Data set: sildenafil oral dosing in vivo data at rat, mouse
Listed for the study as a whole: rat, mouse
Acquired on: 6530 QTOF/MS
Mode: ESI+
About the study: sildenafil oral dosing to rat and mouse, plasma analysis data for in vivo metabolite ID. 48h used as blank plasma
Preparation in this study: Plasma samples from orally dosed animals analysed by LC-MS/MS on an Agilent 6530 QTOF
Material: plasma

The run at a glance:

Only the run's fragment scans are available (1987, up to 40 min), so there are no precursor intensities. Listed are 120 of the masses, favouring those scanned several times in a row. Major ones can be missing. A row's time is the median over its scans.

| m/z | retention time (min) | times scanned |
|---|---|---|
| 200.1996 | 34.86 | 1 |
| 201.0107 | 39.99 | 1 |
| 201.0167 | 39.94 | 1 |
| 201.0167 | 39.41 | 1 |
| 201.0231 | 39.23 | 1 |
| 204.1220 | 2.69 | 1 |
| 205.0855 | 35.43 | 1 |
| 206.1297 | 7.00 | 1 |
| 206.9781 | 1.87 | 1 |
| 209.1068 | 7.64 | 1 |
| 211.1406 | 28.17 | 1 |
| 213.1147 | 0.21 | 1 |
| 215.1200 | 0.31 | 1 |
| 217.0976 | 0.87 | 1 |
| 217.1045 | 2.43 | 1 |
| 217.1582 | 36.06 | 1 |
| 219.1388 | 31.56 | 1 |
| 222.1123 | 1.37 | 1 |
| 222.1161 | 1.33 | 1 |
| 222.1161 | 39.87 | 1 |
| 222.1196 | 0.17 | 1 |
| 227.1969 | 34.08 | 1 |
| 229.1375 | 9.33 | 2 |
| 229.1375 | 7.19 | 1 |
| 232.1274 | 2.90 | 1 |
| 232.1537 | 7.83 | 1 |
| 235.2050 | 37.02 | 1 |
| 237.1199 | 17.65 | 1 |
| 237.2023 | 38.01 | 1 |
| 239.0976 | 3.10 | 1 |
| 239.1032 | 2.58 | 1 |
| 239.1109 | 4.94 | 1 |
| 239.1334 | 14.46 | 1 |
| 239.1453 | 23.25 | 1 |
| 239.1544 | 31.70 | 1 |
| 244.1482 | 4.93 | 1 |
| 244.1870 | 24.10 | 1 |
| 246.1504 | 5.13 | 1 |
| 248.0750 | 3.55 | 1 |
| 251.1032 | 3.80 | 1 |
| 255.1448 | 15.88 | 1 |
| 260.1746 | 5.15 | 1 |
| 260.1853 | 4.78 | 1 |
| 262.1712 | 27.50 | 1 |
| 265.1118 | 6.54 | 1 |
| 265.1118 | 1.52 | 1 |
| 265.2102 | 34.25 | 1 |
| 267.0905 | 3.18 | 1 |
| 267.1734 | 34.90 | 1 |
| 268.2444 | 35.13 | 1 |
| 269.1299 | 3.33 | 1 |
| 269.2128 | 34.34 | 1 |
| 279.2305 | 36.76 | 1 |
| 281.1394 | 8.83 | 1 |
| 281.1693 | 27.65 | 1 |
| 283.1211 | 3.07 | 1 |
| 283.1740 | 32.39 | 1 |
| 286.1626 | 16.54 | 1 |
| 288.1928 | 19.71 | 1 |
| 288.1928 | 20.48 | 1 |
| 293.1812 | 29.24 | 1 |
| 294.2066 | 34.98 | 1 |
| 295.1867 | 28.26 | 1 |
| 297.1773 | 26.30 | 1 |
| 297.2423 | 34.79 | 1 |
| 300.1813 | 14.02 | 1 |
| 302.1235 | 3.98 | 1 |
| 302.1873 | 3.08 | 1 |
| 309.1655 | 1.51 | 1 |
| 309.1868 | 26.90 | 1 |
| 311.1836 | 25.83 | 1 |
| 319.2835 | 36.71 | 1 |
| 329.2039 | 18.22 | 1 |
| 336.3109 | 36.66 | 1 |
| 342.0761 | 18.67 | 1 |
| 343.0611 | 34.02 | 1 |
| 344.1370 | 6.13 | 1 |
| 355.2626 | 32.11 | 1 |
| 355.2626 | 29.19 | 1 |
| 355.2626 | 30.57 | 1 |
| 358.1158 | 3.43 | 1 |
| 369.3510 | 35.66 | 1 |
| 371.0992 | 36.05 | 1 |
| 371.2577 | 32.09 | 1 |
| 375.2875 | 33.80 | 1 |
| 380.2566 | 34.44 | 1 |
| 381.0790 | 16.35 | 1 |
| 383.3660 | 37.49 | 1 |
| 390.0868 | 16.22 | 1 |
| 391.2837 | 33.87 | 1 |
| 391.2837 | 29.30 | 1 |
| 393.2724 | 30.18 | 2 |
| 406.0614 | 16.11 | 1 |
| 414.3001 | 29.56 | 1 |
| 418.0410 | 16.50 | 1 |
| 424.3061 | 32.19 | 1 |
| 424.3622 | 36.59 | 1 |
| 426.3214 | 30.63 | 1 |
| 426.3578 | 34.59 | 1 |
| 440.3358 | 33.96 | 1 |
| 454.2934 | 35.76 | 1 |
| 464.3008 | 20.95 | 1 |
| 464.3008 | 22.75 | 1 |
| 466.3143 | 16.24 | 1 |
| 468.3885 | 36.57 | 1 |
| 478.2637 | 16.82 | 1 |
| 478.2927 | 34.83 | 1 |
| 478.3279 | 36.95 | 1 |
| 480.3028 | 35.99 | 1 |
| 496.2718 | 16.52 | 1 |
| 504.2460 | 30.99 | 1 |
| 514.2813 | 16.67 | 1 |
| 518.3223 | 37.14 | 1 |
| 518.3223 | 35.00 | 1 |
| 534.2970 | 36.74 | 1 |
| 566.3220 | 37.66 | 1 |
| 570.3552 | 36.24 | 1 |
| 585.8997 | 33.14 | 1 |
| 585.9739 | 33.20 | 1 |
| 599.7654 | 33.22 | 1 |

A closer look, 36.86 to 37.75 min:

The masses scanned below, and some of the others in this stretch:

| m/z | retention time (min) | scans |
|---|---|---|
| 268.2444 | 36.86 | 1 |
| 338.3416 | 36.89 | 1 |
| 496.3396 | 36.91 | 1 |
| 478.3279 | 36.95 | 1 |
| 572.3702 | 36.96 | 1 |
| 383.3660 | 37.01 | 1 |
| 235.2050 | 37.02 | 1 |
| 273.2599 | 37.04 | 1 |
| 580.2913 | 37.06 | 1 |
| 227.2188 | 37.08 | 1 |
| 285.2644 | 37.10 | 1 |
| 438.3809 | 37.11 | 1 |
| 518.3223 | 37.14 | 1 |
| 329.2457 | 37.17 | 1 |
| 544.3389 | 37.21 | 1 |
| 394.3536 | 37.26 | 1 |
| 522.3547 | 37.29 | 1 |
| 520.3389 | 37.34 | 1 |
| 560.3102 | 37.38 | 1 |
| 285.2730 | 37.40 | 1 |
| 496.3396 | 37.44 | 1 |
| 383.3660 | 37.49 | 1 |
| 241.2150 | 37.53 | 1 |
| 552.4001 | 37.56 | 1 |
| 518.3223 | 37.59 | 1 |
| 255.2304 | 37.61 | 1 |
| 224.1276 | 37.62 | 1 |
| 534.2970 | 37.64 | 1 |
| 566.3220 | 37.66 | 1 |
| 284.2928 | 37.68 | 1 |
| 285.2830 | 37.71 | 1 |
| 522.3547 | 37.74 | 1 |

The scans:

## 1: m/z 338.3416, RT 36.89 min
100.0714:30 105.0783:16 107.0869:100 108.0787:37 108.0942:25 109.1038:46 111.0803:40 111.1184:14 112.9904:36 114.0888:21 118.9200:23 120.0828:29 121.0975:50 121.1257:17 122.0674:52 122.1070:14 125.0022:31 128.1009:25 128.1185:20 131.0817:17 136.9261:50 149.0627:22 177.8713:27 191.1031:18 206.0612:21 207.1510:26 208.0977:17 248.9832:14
Best ion formula, uncertain: C22H44NO+. Much of the strong signal is not assigned to this ion.

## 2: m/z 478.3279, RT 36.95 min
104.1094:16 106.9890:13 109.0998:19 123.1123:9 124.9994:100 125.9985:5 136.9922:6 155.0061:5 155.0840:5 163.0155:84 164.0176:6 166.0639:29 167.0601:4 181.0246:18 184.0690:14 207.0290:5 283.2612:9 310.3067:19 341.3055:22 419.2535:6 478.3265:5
Composition C24H49NO6P+; not identified further. Class: Glycerophospholipids.
Peak formulas, by exact mass: m/z 106.9890 C2H4O3P+; m/z 124.9994 C2H6O4P+; m/z 163.0155 C5H8O4P+; m/z 166.0639 C12H8N+; m/z 181.0246 C5H10O5P+; m/z 283.2612 C18H35O2+; m/z 341.3055 C21H41O3+; m/z 419.2535 C21H40O6P+ loss of C3H9N; m/z 478.3265 C24H49NO6P+ (precursor)

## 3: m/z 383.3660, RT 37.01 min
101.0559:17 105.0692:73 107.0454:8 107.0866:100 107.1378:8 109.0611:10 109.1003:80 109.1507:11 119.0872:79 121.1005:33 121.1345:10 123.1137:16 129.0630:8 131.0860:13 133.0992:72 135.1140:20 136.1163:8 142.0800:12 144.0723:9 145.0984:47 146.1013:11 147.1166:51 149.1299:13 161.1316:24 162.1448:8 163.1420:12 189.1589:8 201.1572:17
Low-mass fragments fit 161.1316 C12H17+, 147.1166 C11H15+, 131.0860 C10H11+, 121.1005 C9H13+, 109.1003 C8H13+, 105.0692 C8H9+. Formula: undetermined. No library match.

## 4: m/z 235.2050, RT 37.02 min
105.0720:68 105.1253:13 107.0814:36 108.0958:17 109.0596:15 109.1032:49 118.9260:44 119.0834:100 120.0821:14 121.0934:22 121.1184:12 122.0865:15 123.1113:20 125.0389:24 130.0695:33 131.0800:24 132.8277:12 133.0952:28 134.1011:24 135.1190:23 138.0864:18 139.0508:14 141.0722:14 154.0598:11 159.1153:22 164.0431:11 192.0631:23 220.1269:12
Formula: undetermined. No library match.

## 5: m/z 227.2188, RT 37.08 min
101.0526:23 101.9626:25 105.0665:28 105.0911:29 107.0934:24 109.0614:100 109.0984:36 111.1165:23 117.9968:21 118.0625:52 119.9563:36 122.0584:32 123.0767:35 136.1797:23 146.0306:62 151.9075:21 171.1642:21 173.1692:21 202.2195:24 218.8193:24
Formula: undetermined. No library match.

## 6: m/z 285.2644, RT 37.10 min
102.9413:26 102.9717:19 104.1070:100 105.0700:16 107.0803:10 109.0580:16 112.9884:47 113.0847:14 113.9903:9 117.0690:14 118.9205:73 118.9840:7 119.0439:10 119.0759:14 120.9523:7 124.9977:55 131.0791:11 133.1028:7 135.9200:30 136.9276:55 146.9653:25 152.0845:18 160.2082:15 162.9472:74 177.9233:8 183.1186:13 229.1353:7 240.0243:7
Low-mass fragments fit 104.1070 C5H14NO+. Formula: undetermined. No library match.

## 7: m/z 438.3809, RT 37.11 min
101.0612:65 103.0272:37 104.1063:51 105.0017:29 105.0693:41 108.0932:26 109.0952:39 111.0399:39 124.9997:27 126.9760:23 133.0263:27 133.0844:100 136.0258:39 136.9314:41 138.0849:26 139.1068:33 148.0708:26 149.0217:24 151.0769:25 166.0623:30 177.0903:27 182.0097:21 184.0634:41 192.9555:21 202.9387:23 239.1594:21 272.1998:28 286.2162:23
Low-mass fragments fit 105.0693 C8H9+, 104.1063 C5H14NO+. Formula: undetermined. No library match.

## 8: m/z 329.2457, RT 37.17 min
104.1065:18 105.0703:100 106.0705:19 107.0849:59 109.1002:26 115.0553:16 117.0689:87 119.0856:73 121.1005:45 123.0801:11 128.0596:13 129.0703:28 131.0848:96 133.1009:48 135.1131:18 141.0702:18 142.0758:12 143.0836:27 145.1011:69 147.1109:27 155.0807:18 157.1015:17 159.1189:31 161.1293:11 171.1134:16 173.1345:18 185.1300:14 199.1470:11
Best ion formula, uncertain: C22H33O2+.
Peak formulas, by exact mass: m/z 105.0703 C8H9+; m/z 107.0849 C8H11+; m/z 109.1002 C8H13+; m/z 117.0689 C9H9+; m/z 119.0856 C9H11+; m/z 121.1005 C9H13+; m/z 129.0703 C10H9+; m/z 131.0848 C10H11+; m/z 133.1009 C10H13+; m/z 141.0702 C11H9+; m/z 145.1011 C11H13+; m/z 157.1015 C12H13+; m/z 199.1470 C15H19+

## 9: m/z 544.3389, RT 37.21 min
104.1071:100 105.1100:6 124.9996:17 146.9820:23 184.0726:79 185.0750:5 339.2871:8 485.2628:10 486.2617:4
Tentatively the lipid LPC 20:4 (C28H50NO7P, [M+H]+).
Peak formulas, by exact mass: m/z 104.1071 C5H14NO+; m/z 124.9996 C2H6O4P+; m/z 184.0726 C5H15NO4P+; m/z 339.2871 C21H39O3+; m/z 485.2628 C25H42O7P+ loss of C3H9N; m/z 486.2617 C24H41NO7P+ loss of C4H10

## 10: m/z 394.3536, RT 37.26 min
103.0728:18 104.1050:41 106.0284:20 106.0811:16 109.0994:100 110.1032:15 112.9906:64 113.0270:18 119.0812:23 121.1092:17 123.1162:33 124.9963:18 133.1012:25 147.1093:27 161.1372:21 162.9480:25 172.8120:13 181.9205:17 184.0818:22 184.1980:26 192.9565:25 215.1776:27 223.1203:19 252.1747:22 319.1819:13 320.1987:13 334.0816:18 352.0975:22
Low-mass fragments fit 133.1012 C10H13+, 123.1162 C9H15+, 119.0812 C4H11N2O2+. Formula: undetermined. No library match.

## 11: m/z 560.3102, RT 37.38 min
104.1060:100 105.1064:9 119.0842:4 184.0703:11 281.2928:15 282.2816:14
Best ion formula, uncertain: C26H52KNO7P+. Class: Glycerophospholipids.
Peak formulas, by exact mass: m/z 104.1060 C5H14NO+

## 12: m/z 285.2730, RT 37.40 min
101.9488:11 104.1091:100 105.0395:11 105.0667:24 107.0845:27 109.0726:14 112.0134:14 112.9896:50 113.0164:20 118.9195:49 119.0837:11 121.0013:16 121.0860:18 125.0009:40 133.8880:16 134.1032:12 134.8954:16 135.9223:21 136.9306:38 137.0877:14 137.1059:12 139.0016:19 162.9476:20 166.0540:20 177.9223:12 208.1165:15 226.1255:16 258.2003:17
Formula: undetermined. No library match.

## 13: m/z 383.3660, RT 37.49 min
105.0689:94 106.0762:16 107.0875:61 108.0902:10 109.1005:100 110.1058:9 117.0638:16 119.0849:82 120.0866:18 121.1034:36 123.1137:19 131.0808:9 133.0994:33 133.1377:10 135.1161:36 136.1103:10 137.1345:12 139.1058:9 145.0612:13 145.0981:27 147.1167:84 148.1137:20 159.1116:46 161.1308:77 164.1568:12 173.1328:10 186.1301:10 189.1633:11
Low-mass fragments fit 173.1328 C13H17+, 147.1167 C11H15+, 135.1161 C10H15+, 131.0808 C5H11N2O2+, 119.0849 C9H11+, 109.1005 C8H13+, 105.0689 C8H9+. Formula candidates: C28H47+ 0.39. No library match.

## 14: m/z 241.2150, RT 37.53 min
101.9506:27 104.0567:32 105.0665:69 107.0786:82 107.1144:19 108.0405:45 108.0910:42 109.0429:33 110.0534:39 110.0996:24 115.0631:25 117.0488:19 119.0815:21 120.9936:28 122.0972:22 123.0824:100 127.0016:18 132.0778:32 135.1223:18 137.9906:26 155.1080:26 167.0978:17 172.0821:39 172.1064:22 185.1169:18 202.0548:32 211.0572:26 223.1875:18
Formula: undetermined. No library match.

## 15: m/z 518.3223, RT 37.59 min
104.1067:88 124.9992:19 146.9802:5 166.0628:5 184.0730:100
C26H49NO7P+; most likely C26H48NO7P as [M+H]+. No structure assigned.
Peak formulas, by exact mass: m/z 104.1067 C5H14NO+; m/z 124.9992 C2H6O4P+; m/z 166.0628 C5H13NO3P+; m/z 184.0730 C5H15NO4P+

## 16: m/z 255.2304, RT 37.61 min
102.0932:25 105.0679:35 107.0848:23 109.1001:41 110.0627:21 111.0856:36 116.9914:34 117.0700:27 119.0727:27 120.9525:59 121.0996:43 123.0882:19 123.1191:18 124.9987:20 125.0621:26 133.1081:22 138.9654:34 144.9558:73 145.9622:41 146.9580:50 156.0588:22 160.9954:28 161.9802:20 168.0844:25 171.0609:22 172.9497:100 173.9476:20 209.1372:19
Best ion formula, uncertain: C16H31O2+. This scan alone may not settle the call. Much of the strong signal is not assigned to this ion.

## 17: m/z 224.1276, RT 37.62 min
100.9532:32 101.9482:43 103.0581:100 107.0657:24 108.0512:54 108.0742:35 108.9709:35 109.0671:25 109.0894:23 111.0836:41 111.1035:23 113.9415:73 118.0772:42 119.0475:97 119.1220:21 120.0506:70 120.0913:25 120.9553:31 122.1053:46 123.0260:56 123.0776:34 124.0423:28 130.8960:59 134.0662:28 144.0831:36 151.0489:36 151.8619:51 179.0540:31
Best ion formula, uncertain: C12H18NO3+. Much of the strong signal is not assigned to this ion.

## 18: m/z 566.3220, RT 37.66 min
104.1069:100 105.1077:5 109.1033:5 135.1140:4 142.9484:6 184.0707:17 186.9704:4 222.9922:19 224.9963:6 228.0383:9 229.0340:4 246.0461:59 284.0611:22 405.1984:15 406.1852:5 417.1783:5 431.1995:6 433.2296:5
Best ion formula, uncertain: C28H50NNaO7P+. Class: Glycerophospholipids.
Peak formulas, by exact mass: m/z 104.1069 C5H14NO+; m/z 228.0383 C7H12NNaO4P+; m/z 405.1984 C17H35NaO7P+; m/z 433.2296 C19H39NaO7P+

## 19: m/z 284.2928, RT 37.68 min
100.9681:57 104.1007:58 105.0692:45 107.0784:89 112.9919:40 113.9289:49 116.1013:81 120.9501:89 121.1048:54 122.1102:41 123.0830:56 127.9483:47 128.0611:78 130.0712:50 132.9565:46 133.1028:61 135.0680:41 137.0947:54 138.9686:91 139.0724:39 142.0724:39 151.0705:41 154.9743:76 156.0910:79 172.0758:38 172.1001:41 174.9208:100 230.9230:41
Best ion formula, uncertain: C18H38NO+. This scan alone may not settle the call. Much of the strong signal is not assigned to this ion.

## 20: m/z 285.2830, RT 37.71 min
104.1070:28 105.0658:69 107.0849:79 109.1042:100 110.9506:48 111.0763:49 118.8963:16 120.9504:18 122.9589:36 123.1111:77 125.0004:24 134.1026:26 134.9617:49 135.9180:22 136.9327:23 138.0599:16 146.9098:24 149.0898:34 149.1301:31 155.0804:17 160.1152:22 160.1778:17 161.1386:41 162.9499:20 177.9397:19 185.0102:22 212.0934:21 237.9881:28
Formula: undetermined. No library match.

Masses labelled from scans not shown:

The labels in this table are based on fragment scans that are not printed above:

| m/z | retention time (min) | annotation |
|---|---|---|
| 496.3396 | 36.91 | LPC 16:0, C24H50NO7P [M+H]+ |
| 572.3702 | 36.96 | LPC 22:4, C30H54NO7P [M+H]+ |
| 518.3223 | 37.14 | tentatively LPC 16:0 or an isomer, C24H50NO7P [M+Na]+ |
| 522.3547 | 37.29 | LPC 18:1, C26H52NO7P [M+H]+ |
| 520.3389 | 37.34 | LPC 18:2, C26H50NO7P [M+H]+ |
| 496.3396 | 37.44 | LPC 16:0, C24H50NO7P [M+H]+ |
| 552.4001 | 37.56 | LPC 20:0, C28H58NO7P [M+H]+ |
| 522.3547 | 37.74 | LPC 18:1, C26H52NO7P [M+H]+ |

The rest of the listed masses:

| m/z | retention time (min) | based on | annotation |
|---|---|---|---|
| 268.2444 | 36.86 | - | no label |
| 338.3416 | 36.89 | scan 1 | tentatively C22H44NO+ (the spectrum may be mixed) |
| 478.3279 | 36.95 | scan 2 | C24H49NO6P+ |
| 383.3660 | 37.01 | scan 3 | no label |
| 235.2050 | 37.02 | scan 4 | no label |
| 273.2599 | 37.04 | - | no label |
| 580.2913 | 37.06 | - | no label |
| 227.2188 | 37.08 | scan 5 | no label |
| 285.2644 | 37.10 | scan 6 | no label |
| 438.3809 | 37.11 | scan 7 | no label |
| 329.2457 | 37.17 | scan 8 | tentatively C22H33O2+ |
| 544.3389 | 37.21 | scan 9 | tentatively LPC 20:4, C28H50NO7P [M+H]+ |
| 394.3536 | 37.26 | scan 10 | no label |
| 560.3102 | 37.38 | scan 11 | tentatively C26H52KNO7P+ |
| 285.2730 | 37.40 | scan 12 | no label |
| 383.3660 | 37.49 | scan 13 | no label |
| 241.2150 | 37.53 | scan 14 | no label |
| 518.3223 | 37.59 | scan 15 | probably C26H48NO7P [M+H]+ |
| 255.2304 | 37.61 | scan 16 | tentatively C16H31O2+ (the spectrum may be mixed) |
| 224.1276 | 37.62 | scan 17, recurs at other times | tentatively C12H18NO3+ (the spectrum may be mixed) (perhaps background, or a peak's tail) |
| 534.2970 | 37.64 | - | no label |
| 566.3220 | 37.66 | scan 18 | tentatively C28H50NNaO7P+ |
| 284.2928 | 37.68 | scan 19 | tentatively C18H38NO+ (the spectrum may be mixed) |
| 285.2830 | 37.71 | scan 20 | no label |